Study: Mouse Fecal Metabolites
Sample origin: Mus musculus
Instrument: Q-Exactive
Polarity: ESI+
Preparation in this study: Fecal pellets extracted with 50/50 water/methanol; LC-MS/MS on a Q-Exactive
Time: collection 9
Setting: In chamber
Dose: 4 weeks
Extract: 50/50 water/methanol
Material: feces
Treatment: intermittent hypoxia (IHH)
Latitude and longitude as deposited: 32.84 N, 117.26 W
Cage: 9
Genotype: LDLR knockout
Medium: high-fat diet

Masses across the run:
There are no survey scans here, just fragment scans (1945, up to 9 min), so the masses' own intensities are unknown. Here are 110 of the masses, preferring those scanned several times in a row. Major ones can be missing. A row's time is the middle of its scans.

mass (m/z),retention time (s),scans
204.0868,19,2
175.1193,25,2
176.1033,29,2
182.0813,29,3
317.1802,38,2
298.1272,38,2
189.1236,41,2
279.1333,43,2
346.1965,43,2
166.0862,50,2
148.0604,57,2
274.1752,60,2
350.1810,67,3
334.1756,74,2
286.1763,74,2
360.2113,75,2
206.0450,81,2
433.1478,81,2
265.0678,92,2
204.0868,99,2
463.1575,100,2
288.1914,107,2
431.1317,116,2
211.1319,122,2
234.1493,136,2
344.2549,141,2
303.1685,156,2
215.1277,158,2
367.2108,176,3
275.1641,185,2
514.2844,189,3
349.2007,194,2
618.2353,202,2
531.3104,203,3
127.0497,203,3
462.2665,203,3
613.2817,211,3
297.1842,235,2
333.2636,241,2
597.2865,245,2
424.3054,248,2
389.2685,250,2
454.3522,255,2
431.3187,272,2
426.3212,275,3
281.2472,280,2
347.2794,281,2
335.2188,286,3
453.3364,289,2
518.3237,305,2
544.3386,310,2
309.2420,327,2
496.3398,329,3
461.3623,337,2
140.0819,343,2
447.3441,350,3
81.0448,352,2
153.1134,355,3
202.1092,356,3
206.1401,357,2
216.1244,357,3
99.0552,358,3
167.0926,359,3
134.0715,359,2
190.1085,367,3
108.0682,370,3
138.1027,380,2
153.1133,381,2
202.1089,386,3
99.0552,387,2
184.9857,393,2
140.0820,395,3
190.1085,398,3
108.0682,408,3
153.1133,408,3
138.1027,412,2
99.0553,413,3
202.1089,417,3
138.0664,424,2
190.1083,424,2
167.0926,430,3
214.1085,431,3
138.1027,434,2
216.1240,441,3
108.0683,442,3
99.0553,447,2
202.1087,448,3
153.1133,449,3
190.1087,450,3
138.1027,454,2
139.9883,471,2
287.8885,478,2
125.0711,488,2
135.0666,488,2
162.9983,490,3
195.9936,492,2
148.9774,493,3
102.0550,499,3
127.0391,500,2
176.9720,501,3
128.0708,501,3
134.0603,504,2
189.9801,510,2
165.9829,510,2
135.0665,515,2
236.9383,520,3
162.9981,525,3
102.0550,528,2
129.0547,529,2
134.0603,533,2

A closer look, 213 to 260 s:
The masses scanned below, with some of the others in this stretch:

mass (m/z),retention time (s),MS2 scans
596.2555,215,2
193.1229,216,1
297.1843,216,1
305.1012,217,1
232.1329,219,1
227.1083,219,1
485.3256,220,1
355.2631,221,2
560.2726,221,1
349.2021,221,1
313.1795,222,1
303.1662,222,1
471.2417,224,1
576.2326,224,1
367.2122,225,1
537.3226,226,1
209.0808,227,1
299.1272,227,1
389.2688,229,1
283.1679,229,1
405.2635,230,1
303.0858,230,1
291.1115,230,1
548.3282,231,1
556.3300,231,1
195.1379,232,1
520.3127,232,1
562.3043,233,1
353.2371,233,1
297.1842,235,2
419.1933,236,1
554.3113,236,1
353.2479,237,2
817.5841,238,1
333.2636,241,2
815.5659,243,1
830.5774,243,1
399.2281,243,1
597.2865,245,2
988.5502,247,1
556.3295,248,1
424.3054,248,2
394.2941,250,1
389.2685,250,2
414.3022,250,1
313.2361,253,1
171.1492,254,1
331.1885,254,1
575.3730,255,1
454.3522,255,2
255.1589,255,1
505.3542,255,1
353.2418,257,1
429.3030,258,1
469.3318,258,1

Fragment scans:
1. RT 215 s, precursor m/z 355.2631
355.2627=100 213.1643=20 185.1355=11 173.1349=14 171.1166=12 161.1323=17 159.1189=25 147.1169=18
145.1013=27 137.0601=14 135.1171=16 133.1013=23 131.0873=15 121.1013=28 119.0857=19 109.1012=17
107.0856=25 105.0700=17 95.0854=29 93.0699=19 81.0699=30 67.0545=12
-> Composition C24H35O2+; not identified further. Class: Steroids and steroid derivatives.
Annotated peaks: m/z 67.0545 C5H7+; m/z 81.0699 C6H9+; m/z 93.0699 C7H9+; m/z 95.0854 C7H11+; m/z 105.0700 C8H9+; m/z 107.0856 C8H11+; m/z 109.1012 C8H13+; m/z 119.0857 C9H11+; m/z 121.1013 C9H13+; m/z 133.1013 C10H13+; m/z 135.1171 C10H15+; m/z 137.0601 C8H9O2+; m/z 145.1013 C11H13+; m/z 147.1169 C11H15+; m/z 161.1323 C12H17+; m/z 171.1166 C13H15+; m/z 213.1643 C16H21+; m/z 355.2627 C24H35O2+ (precursor)

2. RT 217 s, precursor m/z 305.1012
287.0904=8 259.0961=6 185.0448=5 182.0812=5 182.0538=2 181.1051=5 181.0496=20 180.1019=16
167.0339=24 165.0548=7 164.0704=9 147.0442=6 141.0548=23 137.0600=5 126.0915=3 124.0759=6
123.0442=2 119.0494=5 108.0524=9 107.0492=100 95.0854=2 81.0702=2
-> Ion C16H17O6+, likely [M+H]+ of C16H16O6; structure open.
Annotated peaks: m/z 107.0492 C7H7O+; m/z 119.0494 C8H7O+; m/z 137.0600 C8H9O2+; m/z 141.0548 C7H9O3+; m/z 147.0442 C9H7O2+; m/z 165.0548 C9H9O3+; m/z 167.0339 C8H7O4+; m/z 181.0496 C9H9O4+; m/z 185.0448 C8H9O5+; m/z 259.0961 C15H15O4+ (CH2O2 lost); m/z 287.0904 C16H15O5+ (H2O lost)
Structure candidates for C16H16O6 [M+H]+, most likely first: 0.23 COc1cc(O)c(C(=O)C(O)Cc2ccc(O)cc2)c(O)c1; 0.09 COc1cc(O)cc(O)c1C(=O)C(O)Cc1ccc(O)cc1; 0.68 other

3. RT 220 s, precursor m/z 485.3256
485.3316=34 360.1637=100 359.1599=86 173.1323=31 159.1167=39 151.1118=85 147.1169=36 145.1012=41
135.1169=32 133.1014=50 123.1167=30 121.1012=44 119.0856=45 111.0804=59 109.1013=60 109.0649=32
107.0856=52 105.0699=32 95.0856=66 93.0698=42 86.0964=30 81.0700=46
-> Low-mass fragments fit 173.1323 C13H17+, 159.1167 C12H15+, 147.1169 C11H15+, 145.1012 C11H13+, 135.1169 C10H15+, 133.1014 C10H13+, 123.1167 C9H15+, 121.1012 C9H13+, 119.0856 C9H11+, 109.1013 C8H13+, 107.0856 C8H11+, 105.0699 C8H9+, 95.0856 C7H11+, 93.0698 C7H9+, 86.0964 C5H12N+, 81.0700 C6H9+. Possible markers: 86.0964 (leucine or isoleucine immonium).

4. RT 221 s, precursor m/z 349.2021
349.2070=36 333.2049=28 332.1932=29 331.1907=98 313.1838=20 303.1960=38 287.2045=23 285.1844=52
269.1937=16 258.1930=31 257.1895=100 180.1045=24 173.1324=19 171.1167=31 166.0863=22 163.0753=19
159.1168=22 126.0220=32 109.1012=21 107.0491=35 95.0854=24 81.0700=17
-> Ion C20H29O5+, likely [M+H]+ of C20H28O5; structure open.
Annotated peaks: m/z 81.0700 C6H9+; m/z 95.0854 C7H11+; m/z 107.0491 C7H7O+; m/z 109.1012 C8H13+; m/z 159.1168 C12H15+; m/z 163.0753 C10H11O2+; m/z 171.1167 C13H15+; m/z 173.1324 C13H17+; m/z 257.1895 C18H25O+ (C2H4O4 lost); m/z 285.1844 C19H25O2+ (CH2O2 + H2O lost); m/z 303.1960 C19H27O3+ (CH2O2 lost); m/z 331.1907 C20H27O4+ (H2O lost)
Structure candidates for C20H28O5 [M+H]+, most likely first: 0.24 Gibberellin A14, C=C1CC23CC1CCC2C1(C)CCC(O)C(C)(C(=O)O)C1C3C(=O)O; 0.76 other

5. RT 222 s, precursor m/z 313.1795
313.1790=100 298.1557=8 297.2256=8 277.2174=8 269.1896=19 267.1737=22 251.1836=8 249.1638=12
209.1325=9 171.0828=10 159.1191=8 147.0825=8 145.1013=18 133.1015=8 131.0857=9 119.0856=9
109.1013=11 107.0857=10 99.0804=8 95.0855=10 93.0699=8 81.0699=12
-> Comes out with scan 4, and together they fit one molecule, C20H28O5, as [M+H]+ there and [M+H-2H2O]+ here. The ion is then C20H25O3+.
Annotated peaks: m/z 81.0699 C6H9+; m/z 93.0699 C7H9+; m/z 95.0855 C7H11+; m/z 99.0804 C6H11O+; m/z 107.0857 C8H11+; m/z 109.1013 C8H13+; m/z 119.0856 C9H11+; m/z 131.0857 C10H11+; m/z 133.1015 C10H13+; m/z 145.1013 C11H13+; m/z 209.1325 C16H17+; m/z 249.1638 C19H21+ (CH2O2 + H2O lost); m/z 267.1737 C19H23O+ (CH2O2 lost); m/z 269.1896 C19H25O+ (CO2 lost); m/z 298.1557 C19H22O3+•; m/z 313.1790 C20H25O3+ (precursor)

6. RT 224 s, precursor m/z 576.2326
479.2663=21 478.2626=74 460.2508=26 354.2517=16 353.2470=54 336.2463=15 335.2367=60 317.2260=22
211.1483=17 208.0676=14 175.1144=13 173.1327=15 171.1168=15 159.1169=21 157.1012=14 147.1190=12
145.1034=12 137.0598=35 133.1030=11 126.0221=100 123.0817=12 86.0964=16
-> Best ion formula, uncertain: C26H42NO9S2+. Class: Steroids and steroid derivatives.
Annotated peaks: m/z 86.0964 C5H12N+; m/z 126.0221 C2H8NO3S+; m/z 137.0598 C8H9O2+; m/z 157.1012 C12H13+; m/z 159.1169 C12H15+; m/z 171.1168 C13H15+; m/z 173.1327 C13H17+; m/z 175.1144 C9H19OS+; m/z 211.1483 C16H19+; m/z 317.2260 C24H29+; m/z 335.2367 C24H31O+; m/z 353.2470 C24H33O2+; m/z 460.2508 C23H40O7S+•; m/z 478.2626 C26H40NO5S+ (H2O4S lost)

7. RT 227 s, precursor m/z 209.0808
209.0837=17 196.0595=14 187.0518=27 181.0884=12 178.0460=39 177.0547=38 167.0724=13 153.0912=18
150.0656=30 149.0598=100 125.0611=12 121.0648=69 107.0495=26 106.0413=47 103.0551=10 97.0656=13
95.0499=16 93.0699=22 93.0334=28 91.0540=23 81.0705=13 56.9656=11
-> Composition C11H13O4+; not identified further.
Annotated peaks: m/z 81.0705 C6H9+; m/z 91.0540 C7H7+; m/z 93.0334 C6H5O+; m/z 93.0699 C7H9+; m/z 95.0499 C6H7O+; m/z 97.0656 C6H9O+; m/z 103.0551 C8H7+; m/z 106.0413 C7H6O+•; m/z 107.0495 C7H7O+; m/z 121.0648 C8H9O+ (C3H4O3 lost); m/z 149.0598 C9H9O2+ (C2H4O2 lost); m/z 153.0912 C9H13O2+ (C2O2 lost); m/z 177.0547 C10H9O3+ (CH4O lost)

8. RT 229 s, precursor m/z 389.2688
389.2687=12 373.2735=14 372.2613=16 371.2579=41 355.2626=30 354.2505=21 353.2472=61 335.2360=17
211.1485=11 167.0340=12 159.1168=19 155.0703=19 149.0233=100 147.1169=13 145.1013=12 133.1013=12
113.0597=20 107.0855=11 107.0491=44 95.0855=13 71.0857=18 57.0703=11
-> Composition C24H37O4+; not identified further. Class: Steroids and steroid derivatives.
Annotated peaks: m/z 57.0703 C4H9+; m/z 71.0857 C5H11+; m/z 95.0855 C7H11+; m/z 107.0491 C7H7O+; m/z 107.0855 C8H11+; m/z 113.0597 C6H9O2+; m/z 133.1013 C10H13+; m/z 145.1013 C11H13+; m/z 147.1169 C11H15+; m/z 149.0233 C8H5O3+; m/z 155.0703 C8H11O3+; m/z 159.1168 C12H15+; m/z 167.0340 C8H7O4+; m/z 211.1485 C16H19+; m/z 335.2360 C24H31O+ (3 H2O lost); m/z 353.2472 C24H33O2+ (2 H2O lost); m/z 371.2579 C24H35O3+ (H2O lost); m/z 389.2687 C24H37O4+ (precursor)

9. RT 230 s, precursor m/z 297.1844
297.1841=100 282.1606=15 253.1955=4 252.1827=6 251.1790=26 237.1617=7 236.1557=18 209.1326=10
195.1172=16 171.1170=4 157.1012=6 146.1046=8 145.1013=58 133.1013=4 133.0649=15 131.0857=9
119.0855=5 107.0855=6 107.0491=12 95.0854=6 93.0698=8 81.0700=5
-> Composition C20H25O2+; not identified further. Class: Prenol lipids.
Annotated peaks: m/z 81.0700 C6H9+; m/z 93.0698 C7H9+; m/z 95.0854 C7H11+; m/z 107.0491 C7H7O+; m/z 107.0855 C8H11+; m/z 119.0855 C9H11+; m/z 131.0857 C10H11+; m/z 133.0649 C9H9O+; m/z 133.1013 C10H13+; m/z 145.1013 C11H13+; m/z 157.1012 C12H13+; m/z 171.1170 C13H15+; m/z 195.1172 C15H15+; m/z 209.1326 C16H17+ (C4H8O2 lost); m/z 236.1557 C18H20+•; m/z 251.1790 C19H23+ (CH2O2 lost); m/z 253.1955 C19H25+ (CO2 lost); m/z 282.1606 C19H22O2+•; m/z 297.1841 C20H25O2+ (precursor)

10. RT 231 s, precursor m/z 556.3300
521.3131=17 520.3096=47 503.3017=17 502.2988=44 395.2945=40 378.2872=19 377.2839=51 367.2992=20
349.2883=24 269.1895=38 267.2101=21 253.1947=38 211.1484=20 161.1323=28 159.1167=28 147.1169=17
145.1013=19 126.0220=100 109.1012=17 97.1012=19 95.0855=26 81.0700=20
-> Ion C29H50NO7S+, likely [M+H]+ of C29H49NO7S; structure open. Class: Steroids and steroid derivatives.
Annotated peaks: m/z 81.0700 C6H9+; m/z 95.0855 C7H11+; m/z 97.1012 C7H13+; m/z 109.1012 C8H13+; m/z 126.0220 C2H8NO3S+; m/z 145.1013 C11H13+; m/z 147.1169 C11H15+; m/z 159.1167 C12H15+; m/z 161.1323 C12H17+; m/z 211.1484 C16H19+; m/z 253.1947 C19H25+; m/z 267.2101 C20H27+; m/z 269.1895 C19H25O+; m/z 349.2883 C26H37+; m/z 367.2992 C26H39O+; m/z 377.2839 C27H37O+; m/z 395.2945 C27H39O2+; m/z 502.2988 C29H44NO4S+ (3 H2O lost); m/z 520.3096 C29H46NO5S+ (2 H2O lost)

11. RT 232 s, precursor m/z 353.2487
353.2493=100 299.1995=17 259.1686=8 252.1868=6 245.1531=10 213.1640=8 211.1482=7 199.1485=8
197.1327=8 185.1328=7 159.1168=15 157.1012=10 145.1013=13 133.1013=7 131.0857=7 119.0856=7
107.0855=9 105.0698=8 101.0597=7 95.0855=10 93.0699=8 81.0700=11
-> Best ion formula, uncertain: C24H33O2+. May be an in-source fragment.
Annotated peaks: m/z 81.0700 C6H9+; m/z 93.0699 C7H9+; m/z 95.0855 C7H11+; m/z 101.0597 C5H9O2+; m/z 105.0698 C8H9+; m/z 107.0855 C8H11+; m/z 119.0856 C9H11+; m/z 131.0857 C10H11+; m/z 133.1013 C10H13+; m/z 145.1013 C11H13+; m/z 157.1012 C12H13+; m/z 159.1168 C12H15+; m/z 185.1328 C14H17+; m/z 197.1327 C15H17+; m/z 199.1485 C15H19+; m/z 211.1482 C16H19+; m/z 213.1640 C16H21+; m/z 245.1531 C16H21O2+; m/z 252.1868 C19H24+•; m/z 259.1686 C17H23O2+ (C7H10 lost); m/z 299.1995 C20H27O2+ (C4H6 lost); m/z 353.2493 C24H33O2+ (precursor)

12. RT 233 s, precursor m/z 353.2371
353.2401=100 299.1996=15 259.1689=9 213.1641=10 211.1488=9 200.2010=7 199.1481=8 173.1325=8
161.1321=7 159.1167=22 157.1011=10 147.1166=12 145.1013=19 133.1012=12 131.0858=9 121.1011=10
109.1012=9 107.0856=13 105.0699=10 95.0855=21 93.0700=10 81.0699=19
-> Low-mass fragments fit 173.1325 C13H17+, 161.1321 C12H17+, 159.1167 C12H15+, 147.1166 C11H15+, 145.1013 C11H13+, 133.1012 C10H13+, 131.0858 C10H11+, 121.1011 C9H13+, 109.1012 C8H13+, 107.0856 C8H11+, 105.0699 C8H9+, 95.0855 C7H11+, 93.0700 C7H9+, 81.0699 C6H9+.

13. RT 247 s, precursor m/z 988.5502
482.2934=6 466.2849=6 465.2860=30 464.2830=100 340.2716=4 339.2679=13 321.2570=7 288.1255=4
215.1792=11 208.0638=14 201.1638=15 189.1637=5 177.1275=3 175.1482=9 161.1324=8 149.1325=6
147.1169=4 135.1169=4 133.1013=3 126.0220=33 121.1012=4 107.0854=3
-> Low-mass fragments fit 161.1324 C12H17+, 149.1325 C11H17+.

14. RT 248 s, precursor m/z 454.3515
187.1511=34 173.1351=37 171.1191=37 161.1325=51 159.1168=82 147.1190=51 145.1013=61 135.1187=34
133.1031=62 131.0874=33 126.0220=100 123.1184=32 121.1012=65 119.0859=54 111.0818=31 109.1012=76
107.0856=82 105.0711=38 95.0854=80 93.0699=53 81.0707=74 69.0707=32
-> Composition C26H48NO5+; not identified further.

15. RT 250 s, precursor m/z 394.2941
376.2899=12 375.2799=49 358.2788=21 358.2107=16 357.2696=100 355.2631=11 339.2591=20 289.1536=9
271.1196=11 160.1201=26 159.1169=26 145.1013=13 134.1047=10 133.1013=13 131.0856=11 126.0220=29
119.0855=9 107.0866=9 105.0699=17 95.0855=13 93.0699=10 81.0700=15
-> Low-mass fragments fit 159.1169 C12H15+, 145.1013 C11H13+, 133.1013 C10H13+, 131.0856 C10H11+, 119.0855 C9H11+, 107.0866 C8H11+, 105.0699 C8H9+, 95.0855 C7H11+, 93.0699 C7H9+, 81.0700 C6H9+.

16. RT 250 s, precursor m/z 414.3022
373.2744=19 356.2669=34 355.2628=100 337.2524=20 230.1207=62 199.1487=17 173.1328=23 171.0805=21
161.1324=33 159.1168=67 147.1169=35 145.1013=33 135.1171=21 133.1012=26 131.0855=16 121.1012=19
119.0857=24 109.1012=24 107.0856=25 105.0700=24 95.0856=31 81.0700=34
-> Tentatively Glycoursodeoxycholic acid, CC(CCC(=O)NCC(=O)O)C1CCC2C3C(O)CC4CC(O)CCC4(C)C3CCC12C or a related isomer (C26H43NO5, [M+H-2H2O]+). Class: Steroids and steroid derivatives.
Annotated peaks: m/z 81.0700 C6H9+; m/z 95.0856 C7H11+; m/z 105.0700 C8H9+; m/z 107.0856 C8H11+; m/z 109.1012 C8H13+; m/z 119.0857 C9H11+; m/z 121.1012 C9H13+; m/z 131.0855 C10H11+; m/z 133.1012 C10H13+; m/z 135.1171 C10H15+; m/z 145.1013 C11H13+; m/z 147.1169 C11H15+; m/z 159.1168 C12H15+; m/z 161.1324 C12H17+; m/z 171.0805 C12H11O+; m/z 173.1328 C13H17+; m/z 199.1487 C15H19+; m/z 337.2524 C24H33O+ (C2H7NO2 lost); m/z 355.2628 C24H35O2+ (C2H5NO lost); m/z 373.2744 C24H37O3+ (C2H3N lost)
Structure candidates, most likely first: 0.20 Glycoursodeoxycholic acid, CC(CCC(=O)NCC(=O)O)C1CCC2C3C(O)CC4CC(O)CCC4(C)C3CCC12C as [M+H-2H2O]+; 0.08 Glycohyodeoxycholic acid, CC(CCC(=O)NCC(=O)O)C1CCC2C3CC(O)C4CC(O)CCC4(C)C3CCC12C as [M+H-2H2O]+; 0.07 CC(CCC(=O)O)C1CCC2C3C(O)CC4CC(OC(=O)CN)CCC4(C)C3CCC12C as [M+H-2H2O]+; 0.04 CC(CCC(=O)NCC(=O)O)C1CCC2C3CC=C4CC(O)CCC4(C)C3CCC12C as [M+H-H2O]+; 0.61 other

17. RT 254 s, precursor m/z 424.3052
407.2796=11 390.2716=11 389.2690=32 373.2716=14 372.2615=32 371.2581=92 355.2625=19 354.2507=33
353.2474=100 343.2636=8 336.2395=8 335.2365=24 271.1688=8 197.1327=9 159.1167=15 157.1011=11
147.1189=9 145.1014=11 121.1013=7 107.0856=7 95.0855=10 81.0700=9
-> [M+NH4]+ of C24H38O5; probably 3-Dehydrocholic acid, CC(CCC(=O)O)C1CCC2C3C(O)CC4CC(=O)CCC4(C)C3CC(O)C12C or a near isomer. Class: Steroids and steroid derivatives.
Annotated peaks: m/z 81.0700 C6H9+; m/z 95.0855 C7H11+; m/z 107.0856 C8H11+; m/z 121.1013 C9H13+; m/z 145.1014 C11H13+; m/z 157.1011 C12H13+; m/z 159.1167 C12H15+; m/z 197.1327 C15H17+; m/z 335.2365 C24H31O+; m/z 343.2636 C23H35O2+; m/z 353.2474 C24H33O2+; m/z 371.2581 C24H35O3+ (2 H2O + NH3 lost); m/z 389.2690 C24H37O4+ (H2O + NH3 lost); m/z 407.2796 C24H39O5+ (NH3 lost)
Structure candidates for C24H38O5 [M+NH4]+, most likely first: 0.38 3-Dehydrocholic acid, CC(CCC(=O)O)C1CCC2C3C(O)CC4CC(=O)CCC4(C)C3CC(O)C12C; 0.62 other

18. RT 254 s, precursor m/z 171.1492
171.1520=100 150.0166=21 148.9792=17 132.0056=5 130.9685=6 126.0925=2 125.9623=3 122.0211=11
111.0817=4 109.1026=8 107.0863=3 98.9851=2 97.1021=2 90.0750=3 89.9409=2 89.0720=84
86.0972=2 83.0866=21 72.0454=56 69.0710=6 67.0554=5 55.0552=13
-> Formula candidates: C9H19N2O+ 0.33. Low-mass fragments fit 89.0720 C3H9N2O+, 83.0866 C6H11+, 72.0454 C3H6NO+, 55.0552 C4H7+.

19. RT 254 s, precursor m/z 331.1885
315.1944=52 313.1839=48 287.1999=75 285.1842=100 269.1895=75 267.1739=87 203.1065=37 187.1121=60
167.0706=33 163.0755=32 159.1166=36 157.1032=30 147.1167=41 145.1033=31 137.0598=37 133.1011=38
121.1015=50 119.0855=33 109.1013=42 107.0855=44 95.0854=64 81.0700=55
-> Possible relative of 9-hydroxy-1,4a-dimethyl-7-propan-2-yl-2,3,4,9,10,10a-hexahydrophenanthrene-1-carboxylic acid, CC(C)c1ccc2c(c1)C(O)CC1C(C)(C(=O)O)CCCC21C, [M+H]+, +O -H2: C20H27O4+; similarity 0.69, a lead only. Formula candidates: C20H27O4+ 0.55. Under C20H27O4+: fragment formulas: 287.1999 C19H27O2+, 285.1842 C19H25O2+, 269.1895 C19H25O+, 267.1739 C19H23O+, 203.1065 C13H15O2+, 187.1121 C13H15O+, 167.0706 C9H11O3+, 163.0755 C10H11O2+, 159.1166 C12H15+, 147.1167 C11H15+, 137.0598 C8H9O2+, 133.1011 C10H13+, 121.1015 C9H13+, 119.0855 C9H11+, 109.1013 C8H13+, 107.0855 C8H11+, 95.0854 C7H11+, 81.0700 C6H9+. Neutral losses: CO2 to 287.1999, CH2O2 to 285.1842, CH2O2 + H2O to 267.1739.

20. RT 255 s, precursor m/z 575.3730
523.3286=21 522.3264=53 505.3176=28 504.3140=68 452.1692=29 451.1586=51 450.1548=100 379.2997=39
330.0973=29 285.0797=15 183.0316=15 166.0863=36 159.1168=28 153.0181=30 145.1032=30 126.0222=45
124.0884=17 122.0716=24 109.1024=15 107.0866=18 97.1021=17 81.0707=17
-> Best ion formula, uncertain: C29H55N2O7S+. Class: Steroids and steroid derivatives. A better scan would help confirm this.
Annotated peaks: m/z 81.0707 C6H9+; m/z 97.1021 C7H13+; m/z 126.0222 C2H8NO3S+; m/z 153.0181 C7H5O4+; m/z 159.1168 C12H15+; m/z 166.0863 C9H12NO2+; m/z 285.0797 C13H17O5S+; m/z 504.3140 C29H46NO4S+; m/z 522.3264 C29H48NO5S+ (2 H2O + NH3 lost)

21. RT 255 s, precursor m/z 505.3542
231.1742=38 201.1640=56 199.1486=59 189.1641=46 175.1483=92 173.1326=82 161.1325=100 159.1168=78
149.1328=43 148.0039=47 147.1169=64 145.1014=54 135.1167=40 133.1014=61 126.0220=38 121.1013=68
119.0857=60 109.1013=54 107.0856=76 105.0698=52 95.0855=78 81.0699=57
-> Ion C30H49O6+, likely [M+H]+ of C30H48O6; structure open. Class: Prenol lipids.
Annotated peaks: m/z 81.0699 C6H9+; m/z 95.0855 C7H11+; m/z 105.0698 C8H9+; m/z 107.0856 C8H11+; m/z 109.1013 C8H13+; m/z 119.0857 C9H11+; m/z 121.1013 C9H13+; m/z 133.1014 C10H13+; m/z 135.1167 C10H15+; m/z 145.1014 C11H13+; m/z 147.1169 C11H15+; m/z 149.1328 C11H17+; m/z 159.1168 C12H15+; m/z 161.1325 C12H17+; m/z 173.1326 C13H17+; m/z 175.1483 C13H19+; m/z 189.1641 C14H21+; m/z 199.1486 C15H19+; m/z 201.1640 C15H21+; m/z 231.1742 C16H23O+
Structure candidates for C30H48O6 [M+H]+, most likely first: 0.11 Myrianthic acid, CC1CCC2(C(=O)O)CCC3(C)C(=CCC4C5(C)CC(O)C(O)C(C)(CO)C5CCC43C)C2C1(C)O; 0.03 1,2,3,19-Tetrahydroxyurs-12-en-28-oic acid, CC1CCC2(C(=O)O)CCC3(C)C(=CCC4C5(C)C(O)C(O)C(O)C(C)(C)C5CCC43C)C2C1(C)O; 0.86 other

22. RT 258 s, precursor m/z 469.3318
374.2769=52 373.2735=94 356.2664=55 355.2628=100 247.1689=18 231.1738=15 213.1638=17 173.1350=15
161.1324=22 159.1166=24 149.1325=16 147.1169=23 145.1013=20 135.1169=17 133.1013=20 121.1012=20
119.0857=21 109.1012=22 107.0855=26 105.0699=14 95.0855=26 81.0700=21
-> Comes out with scan 21, and together they fit one molecule, C30H48O6, as [M+H]+ there and [M+H-2H2O]+ here. The ion is then C30H45O4+.
Annotated peaks: m/z 81.0700 C6H9+; m/z 95.0855 C7H11+; m/z 105.0699 C8H9+; m/z 107.0855 C8H11+; m/z 109.1012 C8H13+; m/z 119.0857 C9H11+; m/z 121.1012 C9H13+; m/z 133.1013 C10H13+; m/z 135.1169 C10H15+; m/z 145.1013 C11H13+; m/z 147.1169 C11H15+; m/z 149.1325 C11H17+; m/z 159.1166 C12H15+; m/z 161.1324 C12H17+; m/z 213.1638 C16H21+; m/z 231.1738 C16H23O+; m/z 247.1689 C16H23O2+; m/z 355.2628 C24H35O2+; m/z 373.2735 C24H37O3+ (C6H8O lost)

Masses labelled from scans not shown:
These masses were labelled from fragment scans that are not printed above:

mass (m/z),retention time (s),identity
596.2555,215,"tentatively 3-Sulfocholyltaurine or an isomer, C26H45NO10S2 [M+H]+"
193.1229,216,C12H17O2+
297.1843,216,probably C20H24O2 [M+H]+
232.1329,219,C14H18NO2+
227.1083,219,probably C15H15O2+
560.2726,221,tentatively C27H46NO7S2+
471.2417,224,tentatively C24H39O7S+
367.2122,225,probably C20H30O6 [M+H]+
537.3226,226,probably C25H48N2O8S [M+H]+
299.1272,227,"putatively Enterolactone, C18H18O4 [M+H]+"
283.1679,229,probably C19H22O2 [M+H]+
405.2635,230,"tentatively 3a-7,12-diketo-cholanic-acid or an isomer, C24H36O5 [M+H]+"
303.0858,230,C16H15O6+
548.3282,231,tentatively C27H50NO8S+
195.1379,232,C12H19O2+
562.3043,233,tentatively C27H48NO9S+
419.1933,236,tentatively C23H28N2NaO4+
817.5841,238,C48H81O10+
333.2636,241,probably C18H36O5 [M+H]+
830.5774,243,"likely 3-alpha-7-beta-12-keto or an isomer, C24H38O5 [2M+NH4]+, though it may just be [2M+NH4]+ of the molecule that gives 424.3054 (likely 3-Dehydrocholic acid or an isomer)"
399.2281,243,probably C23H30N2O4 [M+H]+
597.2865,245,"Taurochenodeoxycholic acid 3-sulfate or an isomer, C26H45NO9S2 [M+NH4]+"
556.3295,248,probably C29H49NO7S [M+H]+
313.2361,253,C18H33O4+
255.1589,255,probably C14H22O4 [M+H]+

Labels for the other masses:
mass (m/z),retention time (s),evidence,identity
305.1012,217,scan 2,probably C16H16O6 [M+H]+
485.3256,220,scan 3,unknown
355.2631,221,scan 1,C24H35O2+
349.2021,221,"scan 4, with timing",probably [M+H-H2O]+ of the molecule that gives 367.2122 (C20H30O6)
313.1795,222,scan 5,C20H25O3+
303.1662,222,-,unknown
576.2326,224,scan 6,tentatively C26H42NO9S2+
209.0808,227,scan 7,C11H13O4+
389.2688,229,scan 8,C24H37O4+
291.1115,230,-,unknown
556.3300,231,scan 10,probably C29H49NO7S [M+H]+
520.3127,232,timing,probably [M+H-2H2O]+ of the molecule that gives 556.3300 (C29H49NO7S)
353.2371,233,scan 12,unknown
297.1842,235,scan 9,C20H25O2+
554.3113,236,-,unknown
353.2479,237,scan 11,tentatively C24H33O2+
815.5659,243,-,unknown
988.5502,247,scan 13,unknown
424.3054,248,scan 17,"likely 3-Dehydrocholic acid or an isomer, C24H38O5 [M+NH4]+"
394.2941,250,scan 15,unknown
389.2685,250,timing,probably [M+H-H2O]+ of the molecule that gives 424.3054 (likely 3-Dehydrocholic acid or an isomer)
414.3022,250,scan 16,"tentatively Glycoursodeoxycholic acid or an isomer, C26H43NO5 [M+H-2H2O]+"
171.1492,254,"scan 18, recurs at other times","unknown (perhaps background, or a peak's tail)"
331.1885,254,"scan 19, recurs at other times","unknown (perhaps background, or a peak's tail)"
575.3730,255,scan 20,tentatively C29H55N2O7S+
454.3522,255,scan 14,probably C26H48NO5+
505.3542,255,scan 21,probably C30H48O6 [M+H]+
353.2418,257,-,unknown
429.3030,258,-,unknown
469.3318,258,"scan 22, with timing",probably [M+H-2H2O]+ of the molecule that gives 505.3542 (C30H48O6)

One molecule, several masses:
- At 225 s, 2 masses probably come from one molecule, C20H30O6: 367.2122 [M+H]+ and 349.2021 [M+H-H2O]+.
- At 231 s, 2 masses probably come from one molecule, C29H49NO7S: 556.3300 [M+H]+ and 520.3127 [M+H-2H2O]+.
- At 248 s, 2 masses probably come from one molecule, likely 3-Dehydrocholic acid or an isomer (C24H38O5): 424.3054 [M+NH4]+ and 389.2685 [M+H-H2O]+.
- At 255 s, 2 masses probably come from one molecule, C30H48O6: 505.3542 [M+H]+ and 469.3318 [M+H-2H2O]+.